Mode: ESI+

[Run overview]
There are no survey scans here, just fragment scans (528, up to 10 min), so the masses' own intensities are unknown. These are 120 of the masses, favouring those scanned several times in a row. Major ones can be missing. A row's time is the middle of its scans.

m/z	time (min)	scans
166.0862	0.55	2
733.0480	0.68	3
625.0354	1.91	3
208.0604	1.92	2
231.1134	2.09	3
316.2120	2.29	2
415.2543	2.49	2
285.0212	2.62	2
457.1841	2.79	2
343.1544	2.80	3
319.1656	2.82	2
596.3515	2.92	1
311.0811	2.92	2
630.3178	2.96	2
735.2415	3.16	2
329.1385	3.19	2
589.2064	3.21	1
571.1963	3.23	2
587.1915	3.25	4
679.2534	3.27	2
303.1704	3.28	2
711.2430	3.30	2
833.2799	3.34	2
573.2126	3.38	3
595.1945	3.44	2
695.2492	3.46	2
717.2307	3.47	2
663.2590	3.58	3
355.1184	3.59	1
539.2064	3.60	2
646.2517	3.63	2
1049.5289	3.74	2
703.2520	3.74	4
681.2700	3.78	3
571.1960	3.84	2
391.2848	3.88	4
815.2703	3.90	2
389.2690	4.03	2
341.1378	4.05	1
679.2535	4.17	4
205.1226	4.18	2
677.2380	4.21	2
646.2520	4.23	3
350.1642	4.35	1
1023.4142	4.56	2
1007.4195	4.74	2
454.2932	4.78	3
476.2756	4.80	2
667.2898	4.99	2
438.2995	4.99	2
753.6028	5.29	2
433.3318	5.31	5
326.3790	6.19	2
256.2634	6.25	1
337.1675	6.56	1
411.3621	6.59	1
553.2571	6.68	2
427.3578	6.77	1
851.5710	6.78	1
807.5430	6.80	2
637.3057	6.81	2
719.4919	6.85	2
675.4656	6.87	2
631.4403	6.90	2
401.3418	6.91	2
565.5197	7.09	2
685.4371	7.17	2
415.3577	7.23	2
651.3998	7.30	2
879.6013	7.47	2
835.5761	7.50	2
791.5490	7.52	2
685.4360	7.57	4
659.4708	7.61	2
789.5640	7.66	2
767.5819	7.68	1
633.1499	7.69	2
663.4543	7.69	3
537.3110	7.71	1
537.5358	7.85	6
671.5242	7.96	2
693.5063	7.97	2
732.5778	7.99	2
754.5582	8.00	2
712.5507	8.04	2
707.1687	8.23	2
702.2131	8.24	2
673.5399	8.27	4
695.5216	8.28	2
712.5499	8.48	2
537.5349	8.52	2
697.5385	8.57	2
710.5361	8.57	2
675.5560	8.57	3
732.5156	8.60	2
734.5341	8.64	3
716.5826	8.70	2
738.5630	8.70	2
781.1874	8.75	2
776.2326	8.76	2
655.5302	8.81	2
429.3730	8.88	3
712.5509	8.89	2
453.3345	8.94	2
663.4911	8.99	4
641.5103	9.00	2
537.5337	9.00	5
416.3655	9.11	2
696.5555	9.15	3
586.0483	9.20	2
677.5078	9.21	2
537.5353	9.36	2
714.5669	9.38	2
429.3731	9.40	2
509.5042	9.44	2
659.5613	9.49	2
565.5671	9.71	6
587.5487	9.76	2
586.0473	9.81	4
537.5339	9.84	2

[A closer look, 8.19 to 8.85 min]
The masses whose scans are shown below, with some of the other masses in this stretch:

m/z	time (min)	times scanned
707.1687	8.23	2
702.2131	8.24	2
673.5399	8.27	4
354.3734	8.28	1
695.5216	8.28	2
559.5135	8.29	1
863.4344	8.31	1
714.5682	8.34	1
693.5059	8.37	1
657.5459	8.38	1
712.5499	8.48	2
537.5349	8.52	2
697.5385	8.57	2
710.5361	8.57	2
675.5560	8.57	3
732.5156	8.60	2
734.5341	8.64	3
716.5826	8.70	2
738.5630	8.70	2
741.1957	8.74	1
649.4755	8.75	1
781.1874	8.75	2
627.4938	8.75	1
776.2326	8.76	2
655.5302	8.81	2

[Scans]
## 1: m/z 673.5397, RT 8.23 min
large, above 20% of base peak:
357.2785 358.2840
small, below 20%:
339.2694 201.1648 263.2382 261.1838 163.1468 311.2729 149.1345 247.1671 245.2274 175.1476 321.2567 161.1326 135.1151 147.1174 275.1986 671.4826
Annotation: Tentative composition C42H73O6+. (p = 0.55).
Fragment ions: 357.2785 C24H37O2+ | 339.2694 C24H35O+ | 311.2729 C23H35+ | 263.2382 C18H31O+ | 245.2274 C18H29+ | 201.1648 C15H21+ | 175.1476 C13H19+ | 161.1326 C12H17+ | 147.1174 C11H15+
Ranked candidates for C42H72O6 [M+H]+: CCCCCCC(O)CC=CCCCCCCCC(=O)OC1CCC2(C)C(CCC3C2CC(O)C2(C)C(C(C)CCC(=O)O)CCC32)C1 (in silico), p=0.07 | CCCCCCC(O)CC=CCCCCCCCC(=O)OC1CCC2(C)C(C1)CC(O)C1C2CCC2(C)C(C(C)CCC(=O)O)CCC12 (in silico), p=0.04 | other, p=0.89

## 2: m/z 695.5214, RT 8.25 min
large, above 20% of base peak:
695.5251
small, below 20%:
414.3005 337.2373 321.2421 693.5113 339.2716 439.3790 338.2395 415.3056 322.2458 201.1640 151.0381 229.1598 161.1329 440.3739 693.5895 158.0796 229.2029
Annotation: Tentative composition C42H72NaO6+. A better scan would help confirm this.

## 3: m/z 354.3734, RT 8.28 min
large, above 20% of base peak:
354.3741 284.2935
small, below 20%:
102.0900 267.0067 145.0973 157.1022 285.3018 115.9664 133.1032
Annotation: Composition C23H48NO+; not identified further. A better scan would help confirm this.

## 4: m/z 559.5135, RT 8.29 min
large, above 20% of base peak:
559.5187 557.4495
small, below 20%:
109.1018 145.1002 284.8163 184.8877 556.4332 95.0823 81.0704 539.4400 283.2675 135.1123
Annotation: By mass alone: 109.1018 C8H13+, 81.0704 C6H9+.

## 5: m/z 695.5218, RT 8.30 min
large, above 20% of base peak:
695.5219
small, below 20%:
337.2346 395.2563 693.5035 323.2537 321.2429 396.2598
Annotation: Tentative composition C42H72NaO6+. A better scan would help confirm this. (p = 0.75).
Fragment ions: 695.5219 precursor | 395.2563 C24H36NaO3+ | 337.2346 C18H34NaO4+ | 321.2429 C20H33O3+

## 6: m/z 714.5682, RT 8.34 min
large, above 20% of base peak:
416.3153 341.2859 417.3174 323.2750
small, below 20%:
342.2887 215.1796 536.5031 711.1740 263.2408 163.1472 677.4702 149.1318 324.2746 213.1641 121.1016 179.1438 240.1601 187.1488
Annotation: Tentative composition C44H76NO6+.

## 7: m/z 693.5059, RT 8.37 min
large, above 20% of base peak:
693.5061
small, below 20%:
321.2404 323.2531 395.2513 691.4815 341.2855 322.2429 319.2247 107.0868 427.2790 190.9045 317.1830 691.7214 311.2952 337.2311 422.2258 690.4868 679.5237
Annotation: Composition C42H70NaO6+; not identified further. This ion alone may not settle the call.

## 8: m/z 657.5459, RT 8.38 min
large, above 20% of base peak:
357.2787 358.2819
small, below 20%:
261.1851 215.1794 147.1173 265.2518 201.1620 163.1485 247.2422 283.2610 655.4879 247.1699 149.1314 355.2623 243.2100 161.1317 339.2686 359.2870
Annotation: C42H73O5+; most likely C42H72O5 as [M+H]+. No structure assigned. (p = 0.82). Likely class: Steroids and steroid derivatives.
Fragment ions: 357.2787 C24H37O2+ | 339.2686 C24H35O+ | 261.1851 C17H25O2+ | 247.2422 C18H31+ | 247.1699 C16H23O2+ | 215.1794 C16H23+ | 163.1485 C12H19+ | 161.1317 C12H17+ | 147.1173 C11H15+

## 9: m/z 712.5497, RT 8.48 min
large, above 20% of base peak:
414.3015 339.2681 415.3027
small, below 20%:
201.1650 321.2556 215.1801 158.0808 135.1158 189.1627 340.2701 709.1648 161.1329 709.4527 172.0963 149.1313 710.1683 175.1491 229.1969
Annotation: [M+H]+ of C44H73NO6; a weak lead is CCCCCC=CCC=CCCCCCCCC(=O)OC1CCC2(C)C(CCC3C2CC(O)C2(C)C(C(C)CCC(=O)NCC(=O)O)CCC32)C1 or something close to it. (p = 0.57). Likely class: Steroids and steroid derivatives.
Fragment ions: 414.3015 C26H40NO3+ | 339.2681 C24H35O+ | 215.1801 C16H23+ | 201.1650 C15H21+ | 175.1491 C13H19+ | 172.0963 C8H14NO3+ | 161.1329 C12H17+ | 158.0808 C7H12NO3+

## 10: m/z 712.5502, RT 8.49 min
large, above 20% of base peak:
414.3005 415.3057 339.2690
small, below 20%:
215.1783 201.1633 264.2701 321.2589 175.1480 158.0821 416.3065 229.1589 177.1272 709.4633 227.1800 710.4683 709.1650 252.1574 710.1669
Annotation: [M+H]+ of C44H73NO6; a weak lead is CCCCCC=CCC=CCCCCCCCC(=O)OC1CCC2(C)C(CCC3C2CC(O)C2(C)C(C(C)CCC(=O)NCC(=O)O)CCC32)C1 or something close to it. (p = 0.56). Likely class: Steroids and steroid derivatives.
Fragment ions: 414.3005 C26H40NO3+ | 339.2690 C24H35O+ | 321.2589 C24H33+ | 229.1589 C16H21O+ | 227.1800 C17H23+ | 201.1633 C15H21+ | 177.1272 C12H17O+ | 175.1480 C13H19+ | 158.0821 C7H12NO3+

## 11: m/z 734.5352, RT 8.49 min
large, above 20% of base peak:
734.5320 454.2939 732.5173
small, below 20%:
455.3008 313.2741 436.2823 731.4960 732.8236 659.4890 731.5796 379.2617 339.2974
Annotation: Tentative composition C44H73NNaO6+. A better scan would help confirm this. (p = 0.68).
Fragment ions: 734.5320 precursor | 455.3008 C26H42NNaO4+• | 454.2939 C26H41NNaO4+ | 436.2823 C26H39NNaO3+ | 379.2617 C24H36NaO2+ | 313.2741 C19H37O3+
Ranked candidates for C44H73NO6 [M+Na]+: CCCCCC=CCC=CCCCCCCCC(=O)OC1CCC2(C)C(CCC3C2CC(O)C2(C)C(C(C)CCC(=O)NCC(=O)O)CCC32)C1, p=0.34 | other, p=0.66

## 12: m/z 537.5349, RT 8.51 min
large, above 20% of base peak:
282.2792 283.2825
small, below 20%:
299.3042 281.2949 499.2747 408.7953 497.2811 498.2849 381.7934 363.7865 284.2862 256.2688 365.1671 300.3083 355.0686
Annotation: [M+H]+ of C34H68N2O2; a weak lead is N-[2-(hexadecanoylamino)ethyl]hexadecanamide, CCCCCCCCCCCCCCCC(=O)NCCNC(=O)CCCCCCCCCCCCCCC or something close to it. (p = 0.58). Likely class: Fatty Acyls. A better scan would help confirm this.
Fragment ions: 282.2792 C18H36NO+ | 281.2949 C18H37N2+

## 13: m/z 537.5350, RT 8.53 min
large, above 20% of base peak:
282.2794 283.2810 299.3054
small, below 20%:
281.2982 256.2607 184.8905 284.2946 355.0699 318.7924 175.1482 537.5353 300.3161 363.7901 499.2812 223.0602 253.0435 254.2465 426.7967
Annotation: [M+H]+ of C34H68N2O2; a weak lead is N-[2-(hexadecanoylamino)ethyl]hexadecanamide, CCCCCCCCCCCCCCCC(=O)NCCNC(=O)CCCCCCCCCCCCCCC or something close to it. (p = 0.58). Likely class: Fatty Acyls. A better scan would help confirm this.
Fragment ions: 537.5353 precursor | 299.3054 C18H39N2O+ | 284.2946 C18H38NO+ | 282.2794 C18H36NO+ | 175.1482 C13H19+

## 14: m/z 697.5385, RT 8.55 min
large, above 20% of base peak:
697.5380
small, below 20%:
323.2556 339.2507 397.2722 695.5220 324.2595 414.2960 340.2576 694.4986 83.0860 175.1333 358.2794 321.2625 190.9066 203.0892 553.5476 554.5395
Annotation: Tentative composition C44H73O6+. A better scan would help confirm this.

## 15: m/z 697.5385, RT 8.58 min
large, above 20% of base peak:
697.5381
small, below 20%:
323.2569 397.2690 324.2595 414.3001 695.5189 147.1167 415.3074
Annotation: Tentative composition C42H74NaO6+. (p = 0.54).
Fragment ions: 697.5381 precursor | 415.3074 C23H43O6+ | 323.2569 C18H36NaO3+ | 147.1167 C11H15+
Ranked candidates for C42H74O6 [M+Na]+: CCCCCCC(O)CCCCCCCCCCC(=O)OC1CCC2(C)C(CCC3C2CC(O)C2(C)C(C(C)CCC(=O)O)CCC32)C1 (in silico), p=0.11 | other, p=0.89

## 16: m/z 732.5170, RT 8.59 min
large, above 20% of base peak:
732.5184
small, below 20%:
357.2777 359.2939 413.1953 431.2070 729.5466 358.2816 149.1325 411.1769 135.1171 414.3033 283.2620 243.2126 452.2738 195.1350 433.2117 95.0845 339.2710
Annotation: Tentative composition C39H75NO9P+. A better scan would help confirm this.

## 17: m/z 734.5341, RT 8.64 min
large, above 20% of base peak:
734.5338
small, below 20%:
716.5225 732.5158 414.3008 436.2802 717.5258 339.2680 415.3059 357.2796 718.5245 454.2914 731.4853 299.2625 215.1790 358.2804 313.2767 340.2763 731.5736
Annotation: [M+Na]+ of C44H73NO6; a weak lead is CCCCCC=CCC=CCCCCCCCC(=O)OC1CCC2(C)C(CCC3C2CC(O)C2(C)C(C(C)CCC(=O)NCC(=O)O)CCC32)C1 or something close to it. (p = 0.50). Likely class: Steroids and steroid derivatives. A better scan would help confirm this.
Fragment ions: 734.5338 precursor | 716.5225 C44H71NNaO5+ (loss of H2O) | 414.3008 C26H40NO3+ | 357.2796 C24H37O2+ | 339.2680 C24H35O+ | 215.1790 C16H23+

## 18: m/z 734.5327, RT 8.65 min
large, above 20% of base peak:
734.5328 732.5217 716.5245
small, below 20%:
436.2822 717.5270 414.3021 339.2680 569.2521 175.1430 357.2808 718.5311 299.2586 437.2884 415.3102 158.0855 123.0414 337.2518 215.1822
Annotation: Tentative composition C44H73NNaO6+. (p = 0.81). Likely class: Steroids and steroid derivatives. A better scan would help confirm this.
Fragment ions: 734.5328 precursor | 716.5245 C44H71NNaO5+ (loss of H2O) | 436.2822 C26H39NNaO3+ | 414.3021 C26H40NO3+ | 339.2680 C24H35O+ | 337.2518 C22H34NaO+ | 299.2586 C18H35O3+ | 123.0414 C5H8NaO2+

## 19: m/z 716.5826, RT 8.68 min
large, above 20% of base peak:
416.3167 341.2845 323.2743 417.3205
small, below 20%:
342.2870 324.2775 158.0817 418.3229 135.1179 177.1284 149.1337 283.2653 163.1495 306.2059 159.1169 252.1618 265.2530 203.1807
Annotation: C44H78NO6+; most likely C44H77NO6 as [M+H]+. No structure assigned. (p = 0.89). Likely class: Steroids and steroid derivatives.
Fragment ions: 416.3167 C26H42NO3+ | 341.2845 C24H37O+ | 323.2743 C24H35+ | 158.0817 C7H12NO3+ | 135.1179 C10H15+
Ranked candidates for C44H77NO6 [M+H]+: CCCCCCC(O)CCCCCCCCCCC(=O)OC1CCC2(C)C(CCC3C2CCC2(C)C(C(C)CCC(=O)NCC(=O)O)CCC32)C1 (in silico), p=0.17 | other, p=0.83

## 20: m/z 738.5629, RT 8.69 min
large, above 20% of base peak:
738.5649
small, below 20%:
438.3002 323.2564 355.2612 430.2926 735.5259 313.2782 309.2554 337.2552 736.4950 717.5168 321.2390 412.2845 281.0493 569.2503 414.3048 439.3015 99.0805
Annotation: Elutes with scan 19, and together they fit one molecule, C44H77NO6, as [M+H]+ there and [M+Na]+ here. The ion is then C44H77NNaO6+.

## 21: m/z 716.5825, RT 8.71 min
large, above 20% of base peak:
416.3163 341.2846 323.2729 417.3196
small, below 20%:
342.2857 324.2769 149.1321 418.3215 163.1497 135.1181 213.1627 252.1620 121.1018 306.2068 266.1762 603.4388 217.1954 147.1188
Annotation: C44H78NO6+; most likely C44H77NO6 as [M+H]+. No structure assigned. (p = 0.88). Likely class: Steroids and steroid derivatives.
Fragment ions: 416.3163 C26H42NO3+ | 341.2846 C24H37O+ | 323.2729 C24H35+ | 306.2068 C18H28NO3+ | 266.1762 C15H24NO3+ | 149.1321 C11H17+ | 121.1018 C9H13+
Ranked candidates for C44H77NO6 [M+H]+: CCCCCCC(O)CCCCCCCCCCC(=O)OC1CCC2(C)C(CCC3C2CCC2(C)C(C(C)CCC(=O)NCC(=O)O)CCC32)C1 (in silico), p=0.17 | other, p=0.83

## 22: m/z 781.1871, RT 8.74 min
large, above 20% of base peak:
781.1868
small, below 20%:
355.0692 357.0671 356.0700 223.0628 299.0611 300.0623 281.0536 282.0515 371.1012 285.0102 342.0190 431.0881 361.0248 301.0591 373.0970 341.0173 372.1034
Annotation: No confident match or formula.

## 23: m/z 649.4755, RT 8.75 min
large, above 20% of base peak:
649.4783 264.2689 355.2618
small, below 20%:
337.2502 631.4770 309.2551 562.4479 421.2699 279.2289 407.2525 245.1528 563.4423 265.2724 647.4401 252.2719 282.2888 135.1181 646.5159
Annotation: C35H66N2NaO7+; most likely C35H66N2O7 as [M+Na]+. No structure assigned. This ion alone may not settle the call. (p = 0.80).
Fragment ions: 649.4783 precursor | 562.4479 C34H60NO5+ | 407.2525 C20H36N2NaO5+ | 355.2618 C22H36NaO2+ | 264.2689 C18H34N+

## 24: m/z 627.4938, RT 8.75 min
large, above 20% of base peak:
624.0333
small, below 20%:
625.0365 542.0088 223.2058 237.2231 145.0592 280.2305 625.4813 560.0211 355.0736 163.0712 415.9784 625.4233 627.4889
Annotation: Elutes with scan 23, and together they fit one molecule, C35H66N2O7, as [M+Na]+ there and [M+H]+ here. So this ion is probably C35H67N2O7+.

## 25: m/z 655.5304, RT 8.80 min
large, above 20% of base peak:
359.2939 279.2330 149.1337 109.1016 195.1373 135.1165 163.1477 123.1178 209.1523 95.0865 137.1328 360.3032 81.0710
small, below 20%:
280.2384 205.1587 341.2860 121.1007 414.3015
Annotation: Tentative composition C42H71O5+. (p = 0.79).
Fragment ions: 360.3032 C24H40O2+• | 359.2939 C24H39O2+ | 279.2330 C18H31O2+ | 205.1587 C14H21O+ | 195.1373 C12H19O2+ | 163.1477 C12H19+ | 149.1337 C11H17+ | 137.1328 C10H17+ | 135.1165 C10H15+ | 123.1178 C9H15+ | 121.1007 C9H13+ | 109.1016 C8H13+ | 95.0865 C7H11+ | 81.0710 C6H9+

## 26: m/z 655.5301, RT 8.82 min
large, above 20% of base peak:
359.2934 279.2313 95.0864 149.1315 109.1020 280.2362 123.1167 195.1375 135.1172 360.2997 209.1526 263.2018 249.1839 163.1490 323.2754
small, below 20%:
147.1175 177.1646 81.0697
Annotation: Tentative composition C42H71O5+. (p = 0.79).
Fragment ions: 279.2313 C18H31O2+ | 263.2018 C17H27O2+ | 195.1375 C12H19O2+ | 177.1646 C13H21+ | 163.1490 C12H19+ | 147.1175 C11H15+ | 135.1172 C10H15+ | 123.1167 C9H15+ | 109.1020 C8H13+ | 95.0864 C7H11+ | 81.0697 C6H9+

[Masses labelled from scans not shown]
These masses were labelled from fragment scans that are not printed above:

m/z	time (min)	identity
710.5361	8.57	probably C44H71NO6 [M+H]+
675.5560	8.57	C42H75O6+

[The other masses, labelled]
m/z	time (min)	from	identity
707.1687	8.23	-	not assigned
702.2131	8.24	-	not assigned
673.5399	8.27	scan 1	tentatively C42H73O6+
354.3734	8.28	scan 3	probably C23H48NO+
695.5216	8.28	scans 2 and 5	tentatively C42H72NaO6+
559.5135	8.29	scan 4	not assigned
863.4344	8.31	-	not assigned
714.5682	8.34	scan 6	tentatively C44H76NO6+
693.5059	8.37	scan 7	probably C42H70NaO6+
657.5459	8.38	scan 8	probably C42H72O5 [M+H]+
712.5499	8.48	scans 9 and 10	tentatively CCCCCC=CCC=CCCCCCCCC(=O)OC1CCC2(C)C(CCC3C2CC(O)C2(C)C(C(C)CCC(=O)NCC(=O)O)CCC32)C1 or an isomer, C44H73NO6 [M+H]+
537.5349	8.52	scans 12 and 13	tentatively N-[2-(hexadecanoylamino)ethyl]hexadecanamide or an isomer, C34H68N2O2 [M+H]+, usually a lab contaminant
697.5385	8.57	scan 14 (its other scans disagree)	tentatively C44H73O6+
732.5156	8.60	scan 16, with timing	tentatively C39H75NO9P+, though it may just be [M+Na]+ of the molecule that gives 710.5361 (C44H71NO6)
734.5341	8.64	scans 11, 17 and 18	tentatively CCCCCC=CCC=CCCCCCCCC(=O)OC1CCC2(C)C(CCC3C2CC(O)C2(C)C(C(C)CCC(=O)NCC(=O)O)CCC32)C1 or an isomer, C44H73NO6 [M+Na]+
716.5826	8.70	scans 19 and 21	probably C44H77NO6 [M+H]+
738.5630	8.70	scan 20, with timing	probably [M+Na]+ of the molecule that gives 716.5826 (C44H77NO6)
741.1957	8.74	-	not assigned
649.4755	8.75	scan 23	probably C35H66N2O7 [M+Na]+
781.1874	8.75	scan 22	not assigned
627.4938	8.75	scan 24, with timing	probably [M+H]+ of the molecule that gives 649.4755 (C35H66N2O7)
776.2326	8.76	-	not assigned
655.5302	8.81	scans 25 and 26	tentatively C42H71O5+

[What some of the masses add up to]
- At 8.70 min, 2 masses probably come from one molecule, C44H77NO6: 716.5826 [M+H]+ and 738.5630 [M+Na]+.
- At 8.75 min, 2 masses probably come from one molecule, C35H66N2O7: 649.4755 [M+Na]+ and 627.4938 [M+H]+.